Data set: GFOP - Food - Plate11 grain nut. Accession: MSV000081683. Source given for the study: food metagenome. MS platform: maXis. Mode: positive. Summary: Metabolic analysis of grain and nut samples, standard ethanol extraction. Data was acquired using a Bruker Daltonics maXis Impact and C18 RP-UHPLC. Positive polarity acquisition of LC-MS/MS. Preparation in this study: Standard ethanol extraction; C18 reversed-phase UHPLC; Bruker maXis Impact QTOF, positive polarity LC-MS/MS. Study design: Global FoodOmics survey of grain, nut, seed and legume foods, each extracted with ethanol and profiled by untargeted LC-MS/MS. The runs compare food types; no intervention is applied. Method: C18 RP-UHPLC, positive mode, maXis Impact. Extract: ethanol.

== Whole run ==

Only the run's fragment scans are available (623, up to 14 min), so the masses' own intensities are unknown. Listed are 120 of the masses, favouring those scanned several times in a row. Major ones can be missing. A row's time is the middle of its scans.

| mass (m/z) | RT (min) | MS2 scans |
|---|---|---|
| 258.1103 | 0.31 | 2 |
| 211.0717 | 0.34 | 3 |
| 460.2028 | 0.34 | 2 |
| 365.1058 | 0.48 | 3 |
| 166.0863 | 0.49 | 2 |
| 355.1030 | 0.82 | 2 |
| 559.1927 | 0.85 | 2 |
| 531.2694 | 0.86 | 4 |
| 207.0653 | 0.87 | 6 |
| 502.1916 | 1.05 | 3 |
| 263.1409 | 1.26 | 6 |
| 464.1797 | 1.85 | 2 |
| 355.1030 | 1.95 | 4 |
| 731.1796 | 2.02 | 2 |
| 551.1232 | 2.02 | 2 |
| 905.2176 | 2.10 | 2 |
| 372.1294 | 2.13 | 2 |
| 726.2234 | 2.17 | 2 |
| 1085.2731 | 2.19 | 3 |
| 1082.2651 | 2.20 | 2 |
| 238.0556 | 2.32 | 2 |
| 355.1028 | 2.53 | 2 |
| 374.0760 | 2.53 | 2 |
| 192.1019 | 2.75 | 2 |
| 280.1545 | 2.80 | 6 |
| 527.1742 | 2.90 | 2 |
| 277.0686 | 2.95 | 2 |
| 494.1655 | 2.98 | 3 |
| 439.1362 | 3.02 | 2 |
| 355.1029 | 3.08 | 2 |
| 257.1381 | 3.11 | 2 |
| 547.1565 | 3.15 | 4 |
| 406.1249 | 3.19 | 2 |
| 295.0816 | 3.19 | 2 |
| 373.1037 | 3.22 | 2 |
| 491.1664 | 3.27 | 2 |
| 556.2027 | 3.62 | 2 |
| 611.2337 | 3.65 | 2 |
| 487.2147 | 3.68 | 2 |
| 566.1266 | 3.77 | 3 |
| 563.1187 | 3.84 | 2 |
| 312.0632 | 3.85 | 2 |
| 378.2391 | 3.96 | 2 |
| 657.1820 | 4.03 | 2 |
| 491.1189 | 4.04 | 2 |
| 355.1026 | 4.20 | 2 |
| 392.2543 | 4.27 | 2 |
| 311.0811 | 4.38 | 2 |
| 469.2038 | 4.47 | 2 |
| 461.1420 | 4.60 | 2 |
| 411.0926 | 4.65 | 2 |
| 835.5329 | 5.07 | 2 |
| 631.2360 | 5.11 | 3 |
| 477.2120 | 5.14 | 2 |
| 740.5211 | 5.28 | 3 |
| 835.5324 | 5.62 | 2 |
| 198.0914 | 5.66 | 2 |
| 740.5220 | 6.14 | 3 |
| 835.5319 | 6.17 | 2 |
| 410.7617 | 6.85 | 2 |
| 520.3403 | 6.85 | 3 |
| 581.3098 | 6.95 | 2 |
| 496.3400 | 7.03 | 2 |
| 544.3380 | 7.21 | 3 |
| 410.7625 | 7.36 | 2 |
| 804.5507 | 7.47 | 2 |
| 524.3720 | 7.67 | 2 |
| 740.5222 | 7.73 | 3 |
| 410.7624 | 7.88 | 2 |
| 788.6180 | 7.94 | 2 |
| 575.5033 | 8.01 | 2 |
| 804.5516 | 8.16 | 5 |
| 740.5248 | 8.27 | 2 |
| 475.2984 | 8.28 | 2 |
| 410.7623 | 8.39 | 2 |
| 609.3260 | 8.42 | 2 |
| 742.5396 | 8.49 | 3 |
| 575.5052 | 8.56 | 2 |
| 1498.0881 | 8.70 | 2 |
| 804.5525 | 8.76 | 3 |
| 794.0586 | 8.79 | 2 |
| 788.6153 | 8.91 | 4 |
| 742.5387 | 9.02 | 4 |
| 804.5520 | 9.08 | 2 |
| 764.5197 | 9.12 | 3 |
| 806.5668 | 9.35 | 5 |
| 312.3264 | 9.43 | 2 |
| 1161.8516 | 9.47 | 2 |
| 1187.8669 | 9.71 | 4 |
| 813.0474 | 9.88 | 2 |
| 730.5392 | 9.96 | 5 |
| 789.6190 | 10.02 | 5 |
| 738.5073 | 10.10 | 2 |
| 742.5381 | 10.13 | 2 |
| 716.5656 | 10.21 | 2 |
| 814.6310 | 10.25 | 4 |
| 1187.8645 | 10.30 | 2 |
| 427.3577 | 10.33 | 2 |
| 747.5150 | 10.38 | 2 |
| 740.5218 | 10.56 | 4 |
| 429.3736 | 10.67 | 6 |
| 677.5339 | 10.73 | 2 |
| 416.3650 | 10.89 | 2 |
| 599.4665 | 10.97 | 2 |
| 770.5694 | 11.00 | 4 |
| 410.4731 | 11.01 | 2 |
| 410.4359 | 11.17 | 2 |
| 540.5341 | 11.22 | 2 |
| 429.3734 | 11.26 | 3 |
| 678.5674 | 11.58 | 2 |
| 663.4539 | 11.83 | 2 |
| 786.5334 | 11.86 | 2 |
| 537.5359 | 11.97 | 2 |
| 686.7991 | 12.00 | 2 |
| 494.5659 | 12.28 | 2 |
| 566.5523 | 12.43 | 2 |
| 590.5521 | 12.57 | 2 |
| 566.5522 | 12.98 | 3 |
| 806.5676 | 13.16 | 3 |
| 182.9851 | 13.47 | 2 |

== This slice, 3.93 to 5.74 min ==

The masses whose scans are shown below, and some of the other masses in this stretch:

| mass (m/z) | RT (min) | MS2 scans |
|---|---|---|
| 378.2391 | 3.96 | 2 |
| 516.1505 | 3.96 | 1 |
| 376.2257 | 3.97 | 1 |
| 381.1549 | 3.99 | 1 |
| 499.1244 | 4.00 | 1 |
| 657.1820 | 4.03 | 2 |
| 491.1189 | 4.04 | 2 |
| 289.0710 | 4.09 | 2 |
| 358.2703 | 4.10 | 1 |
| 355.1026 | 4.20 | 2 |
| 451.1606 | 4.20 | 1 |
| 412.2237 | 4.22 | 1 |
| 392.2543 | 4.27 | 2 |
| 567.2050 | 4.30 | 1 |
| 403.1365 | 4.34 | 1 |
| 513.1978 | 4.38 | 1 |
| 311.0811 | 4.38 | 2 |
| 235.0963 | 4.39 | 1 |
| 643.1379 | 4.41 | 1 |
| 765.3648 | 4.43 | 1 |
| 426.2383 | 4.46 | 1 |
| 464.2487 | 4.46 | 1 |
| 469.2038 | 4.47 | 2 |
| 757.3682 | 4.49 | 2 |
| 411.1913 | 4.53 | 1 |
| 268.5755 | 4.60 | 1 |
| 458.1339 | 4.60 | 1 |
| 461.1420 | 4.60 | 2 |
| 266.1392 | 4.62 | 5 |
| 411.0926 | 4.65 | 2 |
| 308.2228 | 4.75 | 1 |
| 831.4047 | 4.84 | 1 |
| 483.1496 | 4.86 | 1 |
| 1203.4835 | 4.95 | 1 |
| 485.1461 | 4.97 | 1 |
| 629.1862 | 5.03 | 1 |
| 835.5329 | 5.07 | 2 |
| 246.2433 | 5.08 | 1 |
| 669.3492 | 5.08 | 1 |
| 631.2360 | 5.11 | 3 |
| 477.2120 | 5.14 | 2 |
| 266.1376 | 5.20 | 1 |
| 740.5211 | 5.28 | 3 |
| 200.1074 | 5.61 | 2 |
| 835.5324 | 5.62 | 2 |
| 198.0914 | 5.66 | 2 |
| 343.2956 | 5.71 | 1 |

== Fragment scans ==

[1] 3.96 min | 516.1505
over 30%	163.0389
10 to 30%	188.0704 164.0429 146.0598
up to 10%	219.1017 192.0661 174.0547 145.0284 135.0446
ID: The ion is C25H26NO11+. Likely class: Organooxygen compounds.
Assigned peaks:
- 135.0446 C8H7O2+
- 145.0284 C9H5O2+
- 146.0598 C9H8NO+
- 163.0389 C9H7O3+
- 174.0547 C10H8NO2+
- 188.0704 C11H10NO2+
- 192.0661 C10H10NO3+
- 219.1017 C13H15O3+

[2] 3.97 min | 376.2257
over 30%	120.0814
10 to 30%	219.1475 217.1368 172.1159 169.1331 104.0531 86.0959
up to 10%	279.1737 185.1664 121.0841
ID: Low-mass fragments fit 120.0814 C8H10N+, 86.0959 C5H12N+.

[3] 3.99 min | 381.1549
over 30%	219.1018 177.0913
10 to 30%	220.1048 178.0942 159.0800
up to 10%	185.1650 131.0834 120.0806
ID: Ion C19H25O8+, likely [M+H]+ of C19H24O8; structure open. Likely class: Organooxygen compounds.
Assigned peaks:
- 159.0800 C11H11O+
- 177.0913 C11H13O2+
- 219.1018 C13H15O3+

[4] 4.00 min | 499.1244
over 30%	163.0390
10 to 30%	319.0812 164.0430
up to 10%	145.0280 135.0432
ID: [M+H-H2O]+, C25H24O12, O=C(C=Cc1ccc(O)c(O)c1)OC1CC(O)(C(=O)O)CC(OC(=O)C=Cc2ccc(O)c(O)c2)C1O, Isochlorogenic acid A [level 2] The isomer Cynarin (O=C(C=Cc1ccc(O)c(O)c1)OC1CC(OC(=O)C=Cc2ccc(O)c(O)c2)(C(=O)O)CC(O)C1O) fits about as well. Belongs to Organic oxygen compounds / Organooxygen compounds.
Assigned peaks:
- 135.0432 C8H7O2+
- 145.0280 C9H5O2+
- 163.0390 C9H7O3+
- 319.0812 C16H15O7+

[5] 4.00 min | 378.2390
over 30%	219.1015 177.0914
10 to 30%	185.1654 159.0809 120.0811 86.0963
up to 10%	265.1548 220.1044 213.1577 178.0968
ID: Ion C20H32N3O4+, likely [M+H]+ of C20H31N3O4; structure open. This scan alone may not settle the call.
Assigned peaks:
- 86.0963 C5H12N+
- 120.0811 C8H10N+
- 159.0809 C11H11O+
- 177.0914 C11H13O2+
- 185.1654 C10H21N2O+
- 219.1015 C13H15O3+
- 265.1548 C14H21N2O3+
Chance of each structure for C20H31N3O4 [M+H]+:
- 5% Phe-Val-Ile, CCC(C)C(NC(=O)C(NC(=O)C(N)Cc1ccccc1)C(C)C)C(=O)O
- 4% Phe-Leu-Val, CC(C)CC(NC(=O)C(N)Cc1ccccc1)C(=O)NC(C(=O)O)C(C)C
- 4% Phe-Ile-Val, CCC(C)C(NC(=O)C(N)Cc1ccccc1)C(=O)NC(C(=O)O)C(C)C
- 87% something else

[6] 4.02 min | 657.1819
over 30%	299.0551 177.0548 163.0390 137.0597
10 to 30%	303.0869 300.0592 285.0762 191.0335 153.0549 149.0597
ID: Ion C32H33O15+, likely [M+H]+ of C32H32O15; structure open.
Assigned peaks:
- 137.0597 C8H9O2+
- 149.0597 C9H9O2+
- 153.0549 C8H9O3+
- 163.0390 C9H7O3+
- 177.0548 C10H9O3+
- 191.0335 C10H7O4+
- 285.0762 C16H13O5+
- 299.0551 C16H11O6+
- 303.0869 C16H15O6+

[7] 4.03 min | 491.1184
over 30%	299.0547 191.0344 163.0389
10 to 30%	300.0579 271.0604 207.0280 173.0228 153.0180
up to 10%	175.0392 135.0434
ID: The ion is C23H23O12+.
Assigned peaks:
- 135.0434 C8H7O2+
- 153.0180 C7H5O4+
- 163.0389 C9H7O3+
- 175.0392 C10H7O3+
- 191.0344 C10H7O4+
- 207.0280 C10H7O5+
- 271.0604 C15H11O5+
- 299.0547 C16H11O6+

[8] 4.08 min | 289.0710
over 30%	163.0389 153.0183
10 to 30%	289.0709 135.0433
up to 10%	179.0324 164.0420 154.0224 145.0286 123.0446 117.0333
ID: Eriodictyol, C15H12O6, [M+H]+, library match (level 2). SMILES O=C1CC(c2ccc(O)c(O)c2)Oc2cc(O)cc(O)c21 Could also be O=C1c2cc(O)cc(O)c2OCC1c1ccc(O)c(O)c1. Belongs to Flavonoids.
Assigned peaks:
- 117.0333 C8H5O+
- 123.0446 C7H7O2+
- 135.0433 C8H7O2+
- 145.0286 C9H5O2+
- 153.0183 C7H5O4+
- 163.0389 C9H7O3+
- 289.0709 C15H13O6+ precursor

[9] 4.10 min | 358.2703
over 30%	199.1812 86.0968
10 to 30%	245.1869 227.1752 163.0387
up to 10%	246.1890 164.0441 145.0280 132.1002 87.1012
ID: Ion C18H36N3O4+, likely [M+H]+ of C18H35N3O4; structure open.
Assigned peaks:
- 86.0968 C5H12N+
- 163.0387 C9H7O3+
- 199.1812 C11H23N2O+
- 227.1752 C12H23N2O2+
- 245.1869 C12H25N2O3+
Chance of each structure for C18H35N3O4 [M+H]+:
- 15% Leu-leu-leu, CC(C)CC(N)C(=O)NC(CC(C)C)C(=O)NC(CC(C)C)C(=O)O
- 4% Ile-Ile-Ile, CCC(C)C(N)C(=O)NC(C(=O)NC(C(=O)O)C(C)CC)C(C)CC
- 81% something else

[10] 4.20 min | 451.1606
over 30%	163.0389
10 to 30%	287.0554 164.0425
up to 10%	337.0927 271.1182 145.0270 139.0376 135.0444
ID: Tentative composition C22H27O10+.
Assigned peaks:
- 135.0444 C8H7O2+
- 163.0389 C9H7O3+
- 271.1182 C13H19O6+
- 287.0554 C15H11O6+

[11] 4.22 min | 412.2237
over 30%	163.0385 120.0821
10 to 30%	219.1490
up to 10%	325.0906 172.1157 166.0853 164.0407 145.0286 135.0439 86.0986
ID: Tentative composition C23H30N3O4+.
Assigned peaks:
- 135.0439 C8H7O2+
- 145.0286 C9H5O2+
- 163.0385 C9H7O3+
- 219.1490 C13H19N2O+

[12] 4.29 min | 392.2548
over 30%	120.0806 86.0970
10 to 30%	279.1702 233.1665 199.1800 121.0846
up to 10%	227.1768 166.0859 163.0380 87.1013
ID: Tentatively Phe-Leu-Ile, CCC(C)C(NC(=O)C(CC(C)C)NC(=O)C(N)Cc1ccccc1)C(=O)O or a related isomer (C21H33N3O4, [M+H]+). Likely class: Polypeptides.
Assigned peaks:
- 86.0970 C5H12N+
- 120.0806 C8H10N+
- 166.0859 C9H12NO2+
- 199.1800 C11H23N2O+
- 279.1702 C15H23N2O3+

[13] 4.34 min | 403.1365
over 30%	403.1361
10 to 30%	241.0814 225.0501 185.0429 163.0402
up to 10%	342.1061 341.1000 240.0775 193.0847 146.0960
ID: Tentative composition C19H24NaO8+. Another ion of the same compound would help confirm this.

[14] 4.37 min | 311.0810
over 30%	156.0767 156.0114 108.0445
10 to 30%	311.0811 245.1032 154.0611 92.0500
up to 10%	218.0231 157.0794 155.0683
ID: Likely Sulfadimethoxine, COc1cc(NS(=O)(=O)c2ccc(N)cc2)nc(OC)n1 (C12H14N4O4S, [M+H]+). Likely class: Benzene and substituted derivatives.
Assigned peaks:
- 92.0500 C6H6N+ from *c1ccc(N)cc1
- 108.0445 C6H6NO+
- 154.0611 C6H8N3O2+ from *Nc1cc(OC)nc(OC)n1
- 156.0114 C6H6NO2S+ from *S(=O)(=O)c1ccc(N)cc1
- 156.0767 C6H10N3O2+ from *Nc1cc(OC)nc(OC)n1
- 218.0231 C6H8N3O4S+ from *S(=O)(=O)Nc1cc(OC)nc(OC)n1
- 245.1032 C12H13N4O2+ (loss of H2O2S)
- 311.0811 C12H15N4O4S+ precursor
Chance of each structure for C12H14N4O4S [M+H]+:
- 79% Sulfadimethoxine, COc1cc(NS(=O)(=O)c2ccc(N)cc2)nc(OC)n1
- 9% sulphamoprine, COc1cc(OC)nc(NS(=O)(=O)c2ccc(N)cc2)n1
- 5% Sulfadoxine, COc1ncnc(NS(=O)(=O)c2ccc(N)cc2)c1OC
- 7% something else

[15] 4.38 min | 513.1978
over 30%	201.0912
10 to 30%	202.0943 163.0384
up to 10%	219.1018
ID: The ion is C24H33O12+.
Assigned peaks:
- 163.0384 C9H7O3+
- 201.0912 C13H13O2+
- 219.1018 C13H15O3+

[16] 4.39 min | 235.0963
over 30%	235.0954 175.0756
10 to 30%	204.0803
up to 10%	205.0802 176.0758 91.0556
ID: Ion C13H15O4+, likely [M+H]+ of C13H14O4; structure open.
Assigned peaks:
- 175.0756 C11H11O2+ (loss of C2H4O2)
- 235.0954 C13H15O4+ precursor

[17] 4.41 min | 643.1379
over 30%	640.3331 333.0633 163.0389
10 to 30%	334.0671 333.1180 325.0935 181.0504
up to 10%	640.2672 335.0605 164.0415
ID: Elutes with scan 14, and the two masses fit one molecule, C12H14N4O4S, as [M+H]+ there and [2M+Na]+ here. That would make the ion C24H28N8NaO8S2+.

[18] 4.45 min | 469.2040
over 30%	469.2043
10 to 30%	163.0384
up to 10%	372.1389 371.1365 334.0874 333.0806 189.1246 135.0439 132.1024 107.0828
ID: Ion C21H34NaO10+, likely [M+Na]+ of C21H34O10; structure open. This scan alone may not settle the call.
Assigned peaks:
- 135.0439 C8H7O2+
- 163.0384 C9H7O3+
- 189.1246 C11H18NaO+
- 333.0806 C11H18NaO10+
- 469.2043 C21H34NaO10+ precursor
Chance of each structure for C21H34O10 [M+Na]+:
- 6% CC1(C)C2C=C(COC3OC(COC4OCC(O)(CO)C4O)C(O)C(O)C3O)CC1C2
- 4% CC1(C)C2CC=C(COC3OC(COC4OCC(O)C(O)C4O)C(O)C(O)C3O)C1C2
- 90% something else

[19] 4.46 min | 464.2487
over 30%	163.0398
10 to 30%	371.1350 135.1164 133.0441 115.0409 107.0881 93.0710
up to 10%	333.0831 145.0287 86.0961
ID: Elutes with scan 18, and together they fit one molecule, C21H34O10, as [M+Na]+ there and [M+NH4]+ here. That would make the ion C21H38NO10+.
Assigned peaks:
- 135.1164 C10H15+
- 145.0287 C9H5O2+
- 163.0398 C9H7O3+

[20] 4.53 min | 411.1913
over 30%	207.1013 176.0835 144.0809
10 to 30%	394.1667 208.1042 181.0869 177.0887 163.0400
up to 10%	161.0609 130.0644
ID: The ion is C23H27N2O5+.
Assigned peaks:
- 130.0644 C9H8N+
- 144.0809 C10H10N+
- 163.0400 C9H7O3+
- 176.0835 C11H12O2+•
- 181.0869 C10H13O3+
- 207.1013 C12H15O3+

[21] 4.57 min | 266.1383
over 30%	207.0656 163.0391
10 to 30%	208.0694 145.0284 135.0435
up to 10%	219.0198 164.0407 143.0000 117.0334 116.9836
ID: [M]+ of C14H20NO4; probably Caffeoylcholine, C[N+](C)(C)CCOC(=O)C=Cc1ccc(O)c(O)c1 or a near isomer. Likely class: Cinnamic acids and derivatives.
Assigned peaks:
- 117.0334 C8H5O+
- 135.0435 C8H7O2+
- 145.0284 C9H5O2+
- 163.0391 C9H7O3+
- 207.0656 C11H11O4+ (loss of C3H9N)
Chance of each structure for C14H20NO4 [M]+:
- 34% Caffeoylcholine, C[N+](C)(C)CCOC(=O)C=Cc1ccc(O)c(O)c1
- 66% something else

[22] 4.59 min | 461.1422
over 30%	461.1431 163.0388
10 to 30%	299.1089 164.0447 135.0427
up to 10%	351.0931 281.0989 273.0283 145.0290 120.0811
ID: Ion C21H26NaO10+, likely [M+Na]+ of C21H26O10; structure open. Likely class: Organooxygen compounds.
Assigned peaks:
- 135.0427 C6H8NaO2+
- 145.0290 C9H5O2+
- 163.0388 C9H7O3+
- 281.0989 C12H18NaO6+
- 461.1431 C21H26NaO10+ precursor

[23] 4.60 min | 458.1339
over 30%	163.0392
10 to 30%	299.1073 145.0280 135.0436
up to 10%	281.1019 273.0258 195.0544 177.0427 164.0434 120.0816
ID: Unknown.

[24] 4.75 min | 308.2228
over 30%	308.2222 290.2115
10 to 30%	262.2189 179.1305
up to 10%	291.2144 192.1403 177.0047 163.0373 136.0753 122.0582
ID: Ion C18H30NO3+, likely [M+H]+ of C18H29NO3; structure open. This scan alone may not settle the call.
Assigned peaks:
- 136.0753 C8H10NO+
- 179.1305 C11H17NO+•
- 290.2115 C18H28NO2+ (loss of H2O)
- 308.2222 C18H30NO3+ precursor
Chance of each structure for C18H29NO3 [M+H]+:
- 5% 1-hydroxy-12-(5-hydroxy-6-methylpyridin-2-yl)dodecan-6-one, Cc1nc(CCCCCCC(=O)CCCCCO)ccc1O
- 3% 12-(4-hydroxyanilino)dodecanoic acid, O=C(O)CCCCCCCCCCCNc1ccc(O)cc1
- 3% O=C(O)CC1(CN2CC3(CCCCC3)CC2=O)CCCCC1
- 89% something else

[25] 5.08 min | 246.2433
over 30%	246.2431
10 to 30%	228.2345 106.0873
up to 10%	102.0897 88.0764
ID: The ion is C14H32NO2+. This scan alone may not settle the call.

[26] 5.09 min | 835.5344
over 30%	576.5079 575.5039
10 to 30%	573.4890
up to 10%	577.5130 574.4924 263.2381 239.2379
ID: Ion C43H80O13P+, likely [M+H]+ of C43H79O13P; structure open. Likely class: Glycerophospholipids.
Assigned peaks:
- 239.2379 C16H31O+
- 263.2381 C18H31O+
- 573.4890 C37H65O4+
- 575.5039 C37H67O4+

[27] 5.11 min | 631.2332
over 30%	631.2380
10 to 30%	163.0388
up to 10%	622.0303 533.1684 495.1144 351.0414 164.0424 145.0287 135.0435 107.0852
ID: Ion C30H40NaO13+, likely [M+Na]+ of C30H40O13; structure open.
Assigned peaks:
- 107.0852 C8H11+
- 135.0435 C8H7O2+
- 163.0388 C9H7O3+
- 495.1144 C22H23O13+
- 631.2380 C30H40NaO13+ precursor

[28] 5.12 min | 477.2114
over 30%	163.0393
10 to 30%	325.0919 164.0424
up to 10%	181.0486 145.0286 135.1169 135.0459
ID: The ion is C25H33O9+.
Assigned peaks:
- 145.0286 C9H5O2+
- 163.0393 C9H7O3+
- 325.0919 C15H17O8+

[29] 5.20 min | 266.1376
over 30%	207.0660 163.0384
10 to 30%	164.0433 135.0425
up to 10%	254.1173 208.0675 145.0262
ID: [M]+ of C14H20NO4; probably Caffeoylcholine, C[N+](C)(C)CCOC(=O)C=Cc1ccc(O)c(O)c1 or a near isomer. Likely class: Cinnamic acids and derivatives.
Assigned peaks:
- 163.0384 C9H7O3+
- 207.0660 C11H11O4+ (loss of C3H9N)
Chance of each structure for C14H20NO4 [M]+:
- 35% Caffeoylcholine, C[N+](C)(C)CCOC(=O)C=Cc1ccc(O)c(O)c1
- 65% something else

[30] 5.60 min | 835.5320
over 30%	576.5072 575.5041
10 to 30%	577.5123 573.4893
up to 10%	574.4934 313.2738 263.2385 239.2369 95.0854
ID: Ion C43H80O13P+, likely [M+H]+ of C43H79O13P; structure open. Likely class: Glycerophospholipids.
Assigned peaks:
- 239.2369 C16H31O+
- 313.2738 C19H37O3+
- 573.4893 C37H65O4+
- 575.5041 C37H67O4+

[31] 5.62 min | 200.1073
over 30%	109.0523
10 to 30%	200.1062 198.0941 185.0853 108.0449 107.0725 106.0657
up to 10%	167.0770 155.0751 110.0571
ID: Tentatively 3-(4-methylanilino)phenol, Cc1ccc(Nc2cccc(O)c2)cc1 or a related isomer (C13H13NO, [M+H]+). Likely class: Benzene and substituted derivatives.
Assigned peaks:
- 106.0657 C7H8N+ (loss of C6H6O)
- 107.0725 C7H9N+•
- 108.0449 C6H6NO+ (loss of C7H8)
- 109.0523 C6H7NO+•
- 200.1062 C13H14NO+ precursor

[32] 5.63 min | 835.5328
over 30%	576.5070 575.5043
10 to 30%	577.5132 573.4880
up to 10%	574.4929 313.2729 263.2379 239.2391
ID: Ion C43H80O13P+, likely [M+H]+ of C43H79O13P; structure open. Likely class: Glycerophospholipids.
Assigned peaks:
- 313.2729 C19H37O3+
- 573.4880 C37H65O4+
- 575.5043 C37H67O4+

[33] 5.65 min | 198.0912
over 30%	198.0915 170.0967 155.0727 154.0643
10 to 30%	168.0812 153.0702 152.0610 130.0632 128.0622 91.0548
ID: The ion is C13H12NO+.
Assigned peaks:
- 91.0548 C7H7+
- 128.0622 C10H8+•
- 153.0702 C12H9+ (loss of CH3NO)
- 154.0643 C11H8N+ (loss of C2H4O)
- 155.0727 C11H9N+•
- 168.0812 C12H10N+ (loss of CH2O)
- 170.0967 C12H12N+ (loss of CO)
- 198.0915 C13H12NO+ precursor

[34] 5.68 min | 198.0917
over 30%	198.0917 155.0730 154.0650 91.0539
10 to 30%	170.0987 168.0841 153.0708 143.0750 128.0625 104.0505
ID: The ion is C13H12NO+.
Assigned peaks:
- 91.0539 C7H7+
- 104.0505 C7H6N+ (loss of C6H6O)
- 128.0625 C10H8+•
- 153.0708 C12H9+ (loss of CH3NO)
- 154.0650 C11H8N+ (loss of C2H4O)
- 155.0730 C11H9N+•
- 198.0917 C13H12NO+ precursor

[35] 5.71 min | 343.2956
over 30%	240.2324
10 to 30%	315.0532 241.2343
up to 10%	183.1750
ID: The ion is C19H39N2O3+. Likely class: Carboxylic acids and derivatives.
Assigned peaks:
- 183.1750 C12H23O+
- 240.2324 C15H30NO+

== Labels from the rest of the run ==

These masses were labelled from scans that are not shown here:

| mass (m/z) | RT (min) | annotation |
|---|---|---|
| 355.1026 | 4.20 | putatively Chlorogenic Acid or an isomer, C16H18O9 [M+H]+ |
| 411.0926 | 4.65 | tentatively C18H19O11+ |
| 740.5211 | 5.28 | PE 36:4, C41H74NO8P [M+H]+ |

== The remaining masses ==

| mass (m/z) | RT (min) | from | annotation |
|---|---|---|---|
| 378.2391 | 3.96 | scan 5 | probably C20H31N3O4 [M+H]+ |
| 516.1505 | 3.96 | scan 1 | C25H26NO11+ |
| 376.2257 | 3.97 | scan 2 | not assigned |
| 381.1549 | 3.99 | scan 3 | probably C19H24O8 [M+H]+ |
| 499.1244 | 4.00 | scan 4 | putatively Isochlorogenic acid A or an isomer, C25H24O12 [M+H-H2O]+ |
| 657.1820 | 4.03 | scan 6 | probably C32H32O15 [M+H]+ |
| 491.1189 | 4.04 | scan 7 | C23H23O12+ |
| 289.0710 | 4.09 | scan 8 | putatively Eriodictyol or an isomer, C15H12O6 [M+H]+ |
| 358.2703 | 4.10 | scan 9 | probably C18H35N3O4 [M+H]+ |
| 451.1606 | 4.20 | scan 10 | tentatively C22H27O10+ |
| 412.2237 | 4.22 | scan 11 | tentatively C23H30N3O4+ |
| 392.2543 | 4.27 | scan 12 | tentatively Phe-Leu-Ile or an isomer, C21H33N3O4 [M+H]+ |
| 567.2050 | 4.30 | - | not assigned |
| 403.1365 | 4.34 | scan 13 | tentatively C19H24NaO8+ |
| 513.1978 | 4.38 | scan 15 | C24H33O12+ |
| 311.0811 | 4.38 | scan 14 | likely Sulfadimethoxine, C12H14N4O4S [M+H]+, often an added standard |
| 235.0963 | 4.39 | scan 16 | probably C13H14O4 [M+H]+ |
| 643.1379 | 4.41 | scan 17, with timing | probably [2M+Na]+ of the molecule that gives 311.0811 (likely Sulfadimethoxine), often an added standard |
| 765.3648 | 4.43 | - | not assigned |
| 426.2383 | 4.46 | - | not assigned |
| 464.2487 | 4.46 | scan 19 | probably C21H34O10 [M+NH4]+ |
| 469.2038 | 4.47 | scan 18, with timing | probably [M+Na]+ of the molecule that gives 464.2487 (C21H34O10) |
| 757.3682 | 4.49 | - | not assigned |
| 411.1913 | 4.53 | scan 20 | C23H27N2O5+ |
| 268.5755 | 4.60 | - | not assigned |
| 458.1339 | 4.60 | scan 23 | not assigned |
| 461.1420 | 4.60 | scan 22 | probably C21H26O10 [M+Na]+ |
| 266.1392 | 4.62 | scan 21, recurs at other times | likely Caffeoylcholine or an isomer, C14H20NO4 [M]+ (perhaps background, or a peak's tail) |
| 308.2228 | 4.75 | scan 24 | probably C18H29NO3 [M+H]+ |
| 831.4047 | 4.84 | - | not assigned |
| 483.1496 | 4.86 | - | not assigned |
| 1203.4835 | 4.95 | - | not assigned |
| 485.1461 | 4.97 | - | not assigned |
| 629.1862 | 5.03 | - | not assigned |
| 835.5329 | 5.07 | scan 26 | probably C43H79O13P [M+H]+ |
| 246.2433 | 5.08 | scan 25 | probably C14H32NO2+ |
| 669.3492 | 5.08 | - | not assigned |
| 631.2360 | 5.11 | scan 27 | probably C30H40O13 [M+Na]+ |
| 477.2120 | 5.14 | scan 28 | C25H33O9+ |
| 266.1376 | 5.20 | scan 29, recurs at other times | likely Caffeoylcholine or an isomer, C14H20NO4 [M]+ (perhaps background, or a peak's tail) |
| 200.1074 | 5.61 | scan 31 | tentatively 3-(4-methylanilino)phenol or an isomer, C13H13NO [M+H]+ |
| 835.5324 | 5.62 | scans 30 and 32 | probably C43H79O13P [M+H]+ |
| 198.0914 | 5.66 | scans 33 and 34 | C13H12NO+ |
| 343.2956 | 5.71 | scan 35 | C19H39N2O3+ |

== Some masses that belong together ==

- At 4.38 min, 2 masses probably come from one molecule, likely Sulfadimethoxine (C12H14N4O4S), often an added standard: 311.0811 [M+H]+ and 643.1379 [2M+Na]+.
- At 4.46 min, 2 masses probably come from one molecule, C21H34O10: 464.2487 [M+NH4]+ and 469.2038 [M+Na]+.